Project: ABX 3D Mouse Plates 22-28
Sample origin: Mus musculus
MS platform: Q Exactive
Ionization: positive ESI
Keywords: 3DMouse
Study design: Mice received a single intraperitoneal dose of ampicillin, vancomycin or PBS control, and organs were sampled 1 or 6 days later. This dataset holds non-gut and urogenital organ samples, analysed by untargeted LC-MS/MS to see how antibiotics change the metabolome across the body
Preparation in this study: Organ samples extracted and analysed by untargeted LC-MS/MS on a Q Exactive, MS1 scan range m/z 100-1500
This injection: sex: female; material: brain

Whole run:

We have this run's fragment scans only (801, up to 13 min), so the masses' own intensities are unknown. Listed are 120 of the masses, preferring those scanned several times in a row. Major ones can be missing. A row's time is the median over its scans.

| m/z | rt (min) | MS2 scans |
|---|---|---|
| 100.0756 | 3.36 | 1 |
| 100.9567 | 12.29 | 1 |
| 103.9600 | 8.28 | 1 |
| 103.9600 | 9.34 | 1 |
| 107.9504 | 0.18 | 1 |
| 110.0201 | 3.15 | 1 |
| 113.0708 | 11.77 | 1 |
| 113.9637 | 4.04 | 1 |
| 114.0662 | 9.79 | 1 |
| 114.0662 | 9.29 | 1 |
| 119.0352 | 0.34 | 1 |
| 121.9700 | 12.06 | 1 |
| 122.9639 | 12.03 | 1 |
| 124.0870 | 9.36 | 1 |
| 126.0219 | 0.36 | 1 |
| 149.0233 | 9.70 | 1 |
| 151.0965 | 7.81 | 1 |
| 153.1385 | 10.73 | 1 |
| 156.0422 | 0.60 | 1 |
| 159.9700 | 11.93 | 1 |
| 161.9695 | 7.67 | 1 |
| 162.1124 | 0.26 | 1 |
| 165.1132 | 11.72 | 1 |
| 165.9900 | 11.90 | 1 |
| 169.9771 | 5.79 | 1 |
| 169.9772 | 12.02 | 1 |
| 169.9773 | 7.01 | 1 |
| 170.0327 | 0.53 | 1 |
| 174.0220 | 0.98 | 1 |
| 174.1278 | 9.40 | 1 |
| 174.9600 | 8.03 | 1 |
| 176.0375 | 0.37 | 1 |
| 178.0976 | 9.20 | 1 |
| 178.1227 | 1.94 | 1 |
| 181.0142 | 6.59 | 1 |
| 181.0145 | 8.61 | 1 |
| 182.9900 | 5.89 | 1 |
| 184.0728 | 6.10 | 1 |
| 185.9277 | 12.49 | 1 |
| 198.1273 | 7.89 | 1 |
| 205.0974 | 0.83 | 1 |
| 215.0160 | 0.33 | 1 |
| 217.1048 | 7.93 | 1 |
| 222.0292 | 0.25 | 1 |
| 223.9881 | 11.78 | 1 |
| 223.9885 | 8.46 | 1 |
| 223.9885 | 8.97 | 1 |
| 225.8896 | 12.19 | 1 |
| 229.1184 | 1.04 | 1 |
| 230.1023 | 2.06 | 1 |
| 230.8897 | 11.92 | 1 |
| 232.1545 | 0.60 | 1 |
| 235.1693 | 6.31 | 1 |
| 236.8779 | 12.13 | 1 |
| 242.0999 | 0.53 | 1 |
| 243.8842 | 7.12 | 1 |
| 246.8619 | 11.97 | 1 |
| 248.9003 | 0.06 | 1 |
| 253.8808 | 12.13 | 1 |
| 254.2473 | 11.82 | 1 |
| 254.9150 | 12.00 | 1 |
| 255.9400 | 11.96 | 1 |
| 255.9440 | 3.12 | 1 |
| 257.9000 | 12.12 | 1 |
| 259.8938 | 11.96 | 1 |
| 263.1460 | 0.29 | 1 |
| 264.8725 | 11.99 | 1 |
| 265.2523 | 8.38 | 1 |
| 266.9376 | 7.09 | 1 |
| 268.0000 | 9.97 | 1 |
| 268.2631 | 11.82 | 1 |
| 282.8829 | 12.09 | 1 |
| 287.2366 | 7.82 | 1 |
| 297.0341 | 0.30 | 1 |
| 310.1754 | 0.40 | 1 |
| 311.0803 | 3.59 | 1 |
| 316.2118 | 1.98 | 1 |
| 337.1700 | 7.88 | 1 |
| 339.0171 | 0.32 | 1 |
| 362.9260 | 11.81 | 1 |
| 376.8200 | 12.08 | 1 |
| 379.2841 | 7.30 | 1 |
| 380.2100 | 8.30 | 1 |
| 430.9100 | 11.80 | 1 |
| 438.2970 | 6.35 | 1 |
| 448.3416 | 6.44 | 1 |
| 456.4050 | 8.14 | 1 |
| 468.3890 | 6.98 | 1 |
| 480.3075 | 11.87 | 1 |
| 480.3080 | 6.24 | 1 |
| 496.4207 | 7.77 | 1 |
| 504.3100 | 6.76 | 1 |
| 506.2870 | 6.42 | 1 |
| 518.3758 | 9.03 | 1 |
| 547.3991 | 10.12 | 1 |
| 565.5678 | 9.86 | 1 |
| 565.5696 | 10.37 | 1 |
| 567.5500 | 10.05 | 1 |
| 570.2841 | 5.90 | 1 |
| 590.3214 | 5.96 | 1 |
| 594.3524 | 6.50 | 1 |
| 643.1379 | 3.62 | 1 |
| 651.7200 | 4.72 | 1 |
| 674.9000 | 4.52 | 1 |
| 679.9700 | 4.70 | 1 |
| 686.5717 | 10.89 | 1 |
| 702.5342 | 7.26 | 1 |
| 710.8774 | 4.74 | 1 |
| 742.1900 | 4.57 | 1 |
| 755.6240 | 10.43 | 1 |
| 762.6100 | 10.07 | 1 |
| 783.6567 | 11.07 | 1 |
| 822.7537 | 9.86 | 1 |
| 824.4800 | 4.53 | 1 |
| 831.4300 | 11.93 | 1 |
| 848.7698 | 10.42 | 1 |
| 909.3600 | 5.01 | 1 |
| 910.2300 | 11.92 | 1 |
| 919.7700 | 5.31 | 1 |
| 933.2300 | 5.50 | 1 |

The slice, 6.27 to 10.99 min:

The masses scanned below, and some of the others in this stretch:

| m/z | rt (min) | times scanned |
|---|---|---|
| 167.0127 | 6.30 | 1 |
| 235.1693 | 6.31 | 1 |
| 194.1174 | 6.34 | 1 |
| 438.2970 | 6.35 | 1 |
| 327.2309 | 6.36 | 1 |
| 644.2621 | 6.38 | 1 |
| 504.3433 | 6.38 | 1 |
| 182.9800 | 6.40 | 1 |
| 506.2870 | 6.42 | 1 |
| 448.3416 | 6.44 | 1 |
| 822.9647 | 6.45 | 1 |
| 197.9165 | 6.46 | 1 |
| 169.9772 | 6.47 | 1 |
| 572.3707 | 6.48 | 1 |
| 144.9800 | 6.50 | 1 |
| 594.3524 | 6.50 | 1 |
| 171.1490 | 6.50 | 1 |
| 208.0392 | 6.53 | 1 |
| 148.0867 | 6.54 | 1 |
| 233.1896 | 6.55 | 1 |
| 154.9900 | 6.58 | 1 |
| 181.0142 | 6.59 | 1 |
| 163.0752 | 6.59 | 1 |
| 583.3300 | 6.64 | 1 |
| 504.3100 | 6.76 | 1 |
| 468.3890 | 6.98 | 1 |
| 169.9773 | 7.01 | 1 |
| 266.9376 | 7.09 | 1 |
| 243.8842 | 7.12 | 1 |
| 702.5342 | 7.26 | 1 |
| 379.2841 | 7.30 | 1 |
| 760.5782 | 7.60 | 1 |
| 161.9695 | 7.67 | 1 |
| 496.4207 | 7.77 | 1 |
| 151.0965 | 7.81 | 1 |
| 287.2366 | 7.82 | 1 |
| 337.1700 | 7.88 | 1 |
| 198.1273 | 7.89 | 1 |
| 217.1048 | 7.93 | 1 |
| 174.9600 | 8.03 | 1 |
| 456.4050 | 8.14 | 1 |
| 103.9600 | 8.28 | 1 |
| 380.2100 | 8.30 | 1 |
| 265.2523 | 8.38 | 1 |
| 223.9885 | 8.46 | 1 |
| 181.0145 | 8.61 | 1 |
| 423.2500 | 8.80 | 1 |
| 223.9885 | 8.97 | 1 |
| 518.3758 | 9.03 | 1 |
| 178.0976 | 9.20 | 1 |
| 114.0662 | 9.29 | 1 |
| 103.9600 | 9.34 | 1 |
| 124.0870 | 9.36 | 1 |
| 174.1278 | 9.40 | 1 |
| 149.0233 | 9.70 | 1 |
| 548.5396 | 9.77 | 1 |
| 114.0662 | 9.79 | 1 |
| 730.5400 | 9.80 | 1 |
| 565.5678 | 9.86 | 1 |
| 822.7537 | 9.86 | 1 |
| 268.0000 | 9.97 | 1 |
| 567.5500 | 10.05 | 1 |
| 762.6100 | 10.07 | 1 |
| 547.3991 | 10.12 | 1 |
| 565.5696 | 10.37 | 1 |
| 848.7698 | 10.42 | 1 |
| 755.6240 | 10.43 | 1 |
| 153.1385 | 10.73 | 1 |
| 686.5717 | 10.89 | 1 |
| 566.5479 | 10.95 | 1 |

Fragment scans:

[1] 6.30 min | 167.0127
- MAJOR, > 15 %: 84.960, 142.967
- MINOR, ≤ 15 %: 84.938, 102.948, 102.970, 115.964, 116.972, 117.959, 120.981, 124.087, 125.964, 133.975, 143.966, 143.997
Reads as inorganic or metal-containing ion. (p = 0.80)

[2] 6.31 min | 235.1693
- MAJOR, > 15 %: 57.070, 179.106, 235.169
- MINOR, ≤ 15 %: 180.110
[M+H]+ of C15H22O2; best candidate, uncertain: 3,5-Ditert-butyl-4-hydroxybenzaldehyde, CC(C)(C)c1cc(C=O)cc(C(C)(C)C)c1O. (p = 0.69).
Peak assignments: 57.070: C4H9+; 179.106: C11H15O2+; 235.169: C15H23O2+ (precursor)
Chance of each structure for C15H22O2 [M+H]+: 3,5-Ditert-butyl-4-hydroxybenzaldehyde, CC(C)(C)c1cc(C=O)cc(C(C)(C)C)c1O (0.69); 3,5-Di-tert-butylsalicylaldehyde, CC(C)(C)c1cc(C=O)c(O)c(C(C)(C)C)c1 (0.19); 3,5-Di-tert-butylbenzoic acid, CC(C)(C)c1cc(C(=O)O)cc(C(C)(C)C)c1 (0.03); not listed (0.09)

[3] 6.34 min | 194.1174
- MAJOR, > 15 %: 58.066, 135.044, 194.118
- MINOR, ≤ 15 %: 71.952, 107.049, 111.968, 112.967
[M]+ of C11H16NO2; best candidate, uncertain: (4-carboxyphenyl)methyl-trimethylazanium, C[N+](C)(C)Cc1ccc(C(=O)O)cc1. (p = 0.57).
Peak assignments: 58.066: C3H8N+; 135.044: C8H7O2+; 194.118: C11H16NO2+ (precursor)
Chance of each structure for C11H16NO2 [M]+: (4-carboxyphenyl)methyl-trimethylazanium, C[N+](C)(C)Cc1ccc(C(=O)O)cc1 (0.57); (3-carboxyphenyl)methyl-trimethylazanium, C[N+](C)(C)Cc1cccc(C(=O)O)c1 (0.06); not listed (0.37)

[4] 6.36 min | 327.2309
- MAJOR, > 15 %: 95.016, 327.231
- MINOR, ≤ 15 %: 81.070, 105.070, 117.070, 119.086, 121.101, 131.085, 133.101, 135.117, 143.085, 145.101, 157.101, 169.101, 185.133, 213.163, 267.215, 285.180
Tentative composition C22H31O2+. (p = 0.81).
Peak assignments: 81.070: C6H9+; 105.070: C8H9+; 117.070: C9H9+; 119.086: C9H11+; 121.101: C9H13+; 131.085: C10H11+; 133.101: C10H13+; 135.117: C10H15+; 143.085: C11H11+; 145.101: C11H13+; 157.101: C12H13+; 169.101: C13H13+; 327.231: C22H31O2+ (precursor)
Chance of each structure for C22H30O2 [M+H]+: CC(=O)OCC=C(C)C=CC=C(C)C=CC1=C(C)C=CCC1(C)C (0.04); CCOC(=O)C=C(C)C=CC=C(C)C=CC1=C(C)CC=CC1(C)C (0.04); CC(=O)OCC=C(C)C=CC=C(C)C=CC1=C(C)CC=CC1(C)C (0.03); not listed (0.89)

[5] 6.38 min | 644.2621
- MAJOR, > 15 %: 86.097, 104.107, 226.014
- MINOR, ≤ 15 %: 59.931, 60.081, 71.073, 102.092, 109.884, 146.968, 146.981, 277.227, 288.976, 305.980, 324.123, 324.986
Low-mass fragments fit 104.107 C5H14NO+, 102.092 C5H12NO+, 86.097 C5H12N+, 60.081 C3H10N+.

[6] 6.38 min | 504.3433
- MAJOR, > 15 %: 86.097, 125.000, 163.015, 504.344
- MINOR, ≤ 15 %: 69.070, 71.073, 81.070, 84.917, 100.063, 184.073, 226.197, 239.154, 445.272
Tentative composition C26H51NO6P+. (p = 0.84). Class: Glycerophospholipids.
Peak assignments: 81.070: C6H9+; 86.097: C5H12N+; 125.000: C2H6O4P+; 163.015: C5H8O4P+; 184.073: C5H15NO4P+; 445.272: C23H42O6P+; 504.344: C26H51NO6P+ (precursor)

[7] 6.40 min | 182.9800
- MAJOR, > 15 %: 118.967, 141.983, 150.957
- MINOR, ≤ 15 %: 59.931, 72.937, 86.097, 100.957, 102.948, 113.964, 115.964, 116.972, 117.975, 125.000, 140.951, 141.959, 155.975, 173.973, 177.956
Reads as inorganic or metal-containing ion. (p = 0.80)

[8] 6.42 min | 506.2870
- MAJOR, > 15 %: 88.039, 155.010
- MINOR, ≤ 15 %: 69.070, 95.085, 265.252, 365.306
Tentative composition C24H45NO8P+. Another ion of the same compound would help confirm this. (p = 0.78).
Peak assignments: 88.039: C3H6NO2+; 95.085: C7H11+; 155.010: C3H8O5P+; 365.306: C23H41O3+

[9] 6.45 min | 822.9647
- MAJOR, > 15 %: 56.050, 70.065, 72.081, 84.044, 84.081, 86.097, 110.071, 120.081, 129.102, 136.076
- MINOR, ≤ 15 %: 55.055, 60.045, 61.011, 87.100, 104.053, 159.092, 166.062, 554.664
Low-mass fragments fit 159.092 C10H11N2+, 136.076 C8H10NO+, 120.081 C8H10N+, 110.071 C5H8N3+, 86.097 C5H12N+, 84.081 C5H10N+, 84.044 C4H6NO+, 72.081 C4H10N+, 70.065 C4H8N+, 60.045 C2H6NO+, 56.050 C3H6N+, 55.055 C4H7+.

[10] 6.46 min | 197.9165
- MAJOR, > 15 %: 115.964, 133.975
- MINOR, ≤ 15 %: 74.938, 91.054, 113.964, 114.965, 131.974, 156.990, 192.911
Reads as inorganic or metal-containing ion. (p = 0.80)

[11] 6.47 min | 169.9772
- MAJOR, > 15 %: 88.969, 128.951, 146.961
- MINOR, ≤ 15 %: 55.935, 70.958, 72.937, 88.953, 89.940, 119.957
Reads as inorganic or metal-containing ion. (p = 0.80)

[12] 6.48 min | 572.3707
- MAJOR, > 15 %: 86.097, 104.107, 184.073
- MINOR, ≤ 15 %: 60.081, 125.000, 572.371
lysophosphatidylcholine; LPC 22:4; C30H54NO7P; [M+H]+.
Peak assignments: 60.081: C3H10N+; 86.097: C5H12N+; 104.107: C5H14NO+; 125.000: C2H6O4P+; 184.073: C5H15NO4P+; 572.371: C30H55NO7P+ (precursor)

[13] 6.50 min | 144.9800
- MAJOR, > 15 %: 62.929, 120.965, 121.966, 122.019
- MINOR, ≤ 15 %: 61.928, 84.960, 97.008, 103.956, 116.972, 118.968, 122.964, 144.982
Reads as inorganic or metal-containing ion. (p = 0.80)

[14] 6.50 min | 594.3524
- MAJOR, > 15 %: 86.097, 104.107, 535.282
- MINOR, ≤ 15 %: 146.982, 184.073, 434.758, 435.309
Elutes with scan 12, and the two masses fit one molecule, C30H54NO7P, as [M+H]+ there and [M+Na]+ here. Tentatively the lipid LPC 22:4 (C30H54NO7P, [M+Na]+). (p = 0.62).
Peak assignments: 86.097: C5H12N+; 104.107: C5H14NO+; 146.982: C2H5NaO4P+

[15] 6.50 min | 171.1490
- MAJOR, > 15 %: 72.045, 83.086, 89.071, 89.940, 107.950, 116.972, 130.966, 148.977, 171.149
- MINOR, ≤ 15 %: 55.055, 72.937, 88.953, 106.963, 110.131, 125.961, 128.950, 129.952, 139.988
[M+H]+ of C9H18N2O; best candidate, uncertain: 3-Cyclohexyl-1,1-dimethylurea, CN(C)C(=O)NC1CCCCC1.

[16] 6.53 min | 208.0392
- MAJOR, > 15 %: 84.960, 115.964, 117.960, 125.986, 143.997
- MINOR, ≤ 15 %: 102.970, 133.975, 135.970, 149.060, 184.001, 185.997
Reads as inorganic or metal-containing ion. (p = 0.80)

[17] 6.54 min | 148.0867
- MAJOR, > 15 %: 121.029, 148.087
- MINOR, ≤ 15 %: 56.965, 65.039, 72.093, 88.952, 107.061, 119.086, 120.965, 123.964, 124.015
Tentative composition C8H10N3+.

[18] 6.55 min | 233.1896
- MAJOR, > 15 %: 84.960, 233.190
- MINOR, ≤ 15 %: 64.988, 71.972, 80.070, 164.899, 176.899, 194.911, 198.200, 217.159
Tentative composition C16H25O+. This scan alone may not settle the call.

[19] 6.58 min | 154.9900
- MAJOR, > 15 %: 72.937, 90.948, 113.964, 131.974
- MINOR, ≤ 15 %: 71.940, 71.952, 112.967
Reads as inorganic or metal-containing ion. (p = 0.80)

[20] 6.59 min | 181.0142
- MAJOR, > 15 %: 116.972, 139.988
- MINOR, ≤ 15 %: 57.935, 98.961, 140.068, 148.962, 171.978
Reads as inorganic or metal-containing ion. (p = 0.80)

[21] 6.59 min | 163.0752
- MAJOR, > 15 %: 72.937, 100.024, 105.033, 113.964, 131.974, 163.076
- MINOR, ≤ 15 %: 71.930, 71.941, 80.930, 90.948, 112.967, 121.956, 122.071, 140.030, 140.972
The ion is C10H11O2+. Some main peaks are unassigned, so the spectrum may be mixed.

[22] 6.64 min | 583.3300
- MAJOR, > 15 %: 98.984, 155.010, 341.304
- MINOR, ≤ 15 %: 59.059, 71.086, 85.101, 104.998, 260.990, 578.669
Low-mass fragments fit 85.101 C6H13+, 71.086 C5H11+.

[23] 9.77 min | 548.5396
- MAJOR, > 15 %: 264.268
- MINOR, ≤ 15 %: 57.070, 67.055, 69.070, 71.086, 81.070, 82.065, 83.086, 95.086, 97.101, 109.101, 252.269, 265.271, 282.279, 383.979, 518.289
Fragments are those of a ceramide. Mass fits Cer 18:1;O2/18:0, C36H71NO3, as [M+H-H2O]+.
Peak assignments: 57.070: C4H9+; 69.070: C5H9+; 71.086: C5H11+; 81.070: C6H9+; 82.065: C5H8N+; 83.086: C6H11+; 95.086: C7H11+; 109.101: C8H13+; 252.269: C17H34N+; 264.268: C18H34N+; 282.279: C18H36NO+

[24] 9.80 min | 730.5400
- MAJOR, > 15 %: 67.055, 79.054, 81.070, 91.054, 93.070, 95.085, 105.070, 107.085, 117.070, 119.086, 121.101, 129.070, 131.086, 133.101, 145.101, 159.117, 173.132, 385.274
Ion C47H72NO5+, likely [M+NH4]+ of C47H68O5; structure open. (p = 0.91). Class: Glycerolipids.
Peak assignments: 67.055: C5H7+; 79.054: C6H7+; 81.070: C6H9+; 91.054: C7H7+; 93.070: C7H9+; 95.085: C7H11+; 105.070: C8H9+; 107.085: C8H11+; 117.070: C9H9+; 119.086: C9H11+; 121.101: C9H13+; 129.070: C10H9+; 131.086: C10H11+; 133.101: C10H13+; 145.101: C11H13+; 159.117: C12H15+; 173.132: C13H17+; 385.274: C25H37O3+

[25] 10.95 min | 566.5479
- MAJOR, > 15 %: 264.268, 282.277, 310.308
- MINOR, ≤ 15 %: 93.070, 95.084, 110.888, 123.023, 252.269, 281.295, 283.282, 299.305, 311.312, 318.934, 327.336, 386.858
Tentative composition C36H72NO3+. This scan alone may not settle the call. (p = 0.71).
Peak assignments: 252.269: C17H34N+; 264.268: C18H34N+

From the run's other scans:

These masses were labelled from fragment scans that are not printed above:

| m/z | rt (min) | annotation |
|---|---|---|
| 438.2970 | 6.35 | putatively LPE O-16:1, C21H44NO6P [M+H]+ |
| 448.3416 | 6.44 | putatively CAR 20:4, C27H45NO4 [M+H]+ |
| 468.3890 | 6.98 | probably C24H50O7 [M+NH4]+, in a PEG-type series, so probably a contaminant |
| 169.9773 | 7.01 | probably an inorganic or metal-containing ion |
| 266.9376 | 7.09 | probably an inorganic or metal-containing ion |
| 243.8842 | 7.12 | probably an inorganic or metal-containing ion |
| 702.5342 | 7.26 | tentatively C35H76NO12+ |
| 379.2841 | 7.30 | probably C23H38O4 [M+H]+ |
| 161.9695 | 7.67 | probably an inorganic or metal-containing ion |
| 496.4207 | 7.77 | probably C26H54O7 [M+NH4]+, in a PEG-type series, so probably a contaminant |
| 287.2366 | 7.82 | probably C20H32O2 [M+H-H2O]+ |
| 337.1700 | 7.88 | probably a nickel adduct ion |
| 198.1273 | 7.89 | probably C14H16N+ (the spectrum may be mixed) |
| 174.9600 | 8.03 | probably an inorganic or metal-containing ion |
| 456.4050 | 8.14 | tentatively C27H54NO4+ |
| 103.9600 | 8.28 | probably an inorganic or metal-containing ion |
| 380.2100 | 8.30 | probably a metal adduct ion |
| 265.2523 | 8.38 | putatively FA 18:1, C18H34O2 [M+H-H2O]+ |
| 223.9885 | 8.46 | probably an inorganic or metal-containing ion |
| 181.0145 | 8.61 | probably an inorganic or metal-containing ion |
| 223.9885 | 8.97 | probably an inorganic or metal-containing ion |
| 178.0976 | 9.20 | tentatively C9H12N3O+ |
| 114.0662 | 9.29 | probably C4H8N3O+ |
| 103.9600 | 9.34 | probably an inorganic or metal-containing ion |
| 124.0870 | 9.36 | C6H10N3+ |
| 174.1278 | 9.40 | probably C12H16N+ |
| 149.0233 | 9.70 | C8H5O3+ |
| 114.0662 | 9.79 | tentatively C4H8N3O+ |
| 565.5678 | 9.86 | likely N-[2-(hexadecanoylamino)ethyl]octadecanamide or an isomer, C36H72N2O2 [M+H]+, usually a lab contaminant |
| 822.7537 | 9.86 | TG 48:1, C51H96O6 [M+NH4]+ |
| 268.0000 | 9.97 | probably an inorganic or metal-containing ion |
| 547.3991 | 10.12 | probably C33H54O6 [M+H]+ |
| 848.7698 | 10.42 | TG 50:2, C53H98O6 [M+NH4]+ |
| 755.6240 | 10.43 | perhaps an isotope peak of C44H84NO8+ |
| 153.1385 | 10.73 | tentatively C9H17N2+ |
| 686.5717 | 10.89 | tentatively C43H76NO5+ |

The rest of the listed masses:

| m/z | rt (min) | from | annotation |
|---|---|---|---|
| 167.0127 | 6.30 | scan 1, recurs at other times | probably an inorganic or metal-containing ion (perhaps background, or a peak's tail) |
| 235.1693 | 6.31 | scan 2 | tentatively 3,5-Ditert-butyl-4-hydroxybenzaldehyde, C15H22O2 [M+H]+, usually a lab contaminant |
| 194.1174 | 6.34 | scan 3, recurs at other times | tentatively (4-carboxyphenyl)methyl-trimethylazanium, C11H16NO2 [M]+, usually a lab contaminant (perhaps background, or a peak's tail) |
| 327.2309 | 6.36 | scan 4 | tentatively C22H31O2+ |
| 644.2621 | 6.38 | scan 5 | unassigned |
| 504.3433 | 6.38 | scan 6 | tentatively C26H51NO6P+ |
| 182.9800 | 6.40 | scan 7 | probably an inorganic or metal-containing ion |
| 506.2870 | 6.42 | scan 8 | tentatively C24H45NO8P+ |
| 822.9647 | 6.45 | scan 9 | unassigned |
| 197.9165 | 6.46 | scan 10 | probably an inorganic or metal-containing ion |
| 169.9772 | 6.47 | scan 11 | probably an inorganic or metal-containing ion |
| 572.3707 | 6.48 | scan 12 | LPC 22:4, C30H54NO7P [M+H]+ |
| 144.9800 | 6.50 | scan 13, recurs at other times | probably an inorganic or metal-containing ion (perhaps background, or a peak's tail) |
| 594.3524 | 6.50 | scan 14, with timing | probably [M+Na]+ of the molecule that gives 572.3707 (LPC 22:4) |
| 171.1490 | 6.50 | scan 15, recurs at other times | tentatively 3-Cyclohexyl-1,1-dimethylurea, C9H18N2O [M+H]+ (perhaps background, or a peak's tail) |
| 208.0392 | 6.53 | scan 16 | probably an inorganic or metal-containing ion |
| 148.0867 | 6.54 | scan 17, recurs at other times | tentatively C8H10N3+ (perhaps background, or a peak's tail) |
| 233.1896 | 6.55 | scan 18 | tentatively C16H25O+ |
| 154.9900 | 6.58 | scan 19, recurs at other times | probably an inorganic or metal-containing ion (perhaps background, or a peak's tail) |
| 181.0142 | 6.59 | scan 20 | probably an inorganic or metal-containing ion |
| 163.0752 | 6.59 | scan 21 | probably C10H11O2+ (the spectrum may be mixed) |
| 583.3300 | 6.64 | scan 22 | unassigned |
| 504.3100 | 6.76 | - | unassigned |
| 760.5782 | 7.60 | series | probably an ethoxylated polymer, one of a series with steps of C2H4O |
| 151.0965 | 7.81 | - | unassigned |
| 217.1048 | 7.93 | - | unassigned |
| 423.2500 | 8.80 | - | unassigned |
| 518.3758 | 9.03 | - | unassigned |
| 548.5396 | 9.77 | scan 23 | Cer 18:1;O2/18:0, C36H71NO3 [M+H-H2O]+ |
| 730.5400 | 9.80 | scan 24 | probably C47H68O5 [M+NH4]+ |
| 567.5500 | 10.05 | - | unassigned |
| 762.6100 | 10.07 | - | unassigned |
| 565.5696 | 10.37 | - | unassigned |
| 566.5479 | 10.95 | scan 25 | tentatively C36H72NO3+ |

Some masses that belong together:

- At 6.48 min, 2 masses probably come from one molecule, LPC 22:4 (C30H54NO7P): 572.3707 [M+H]+ and 594.3524 [M+Na]+.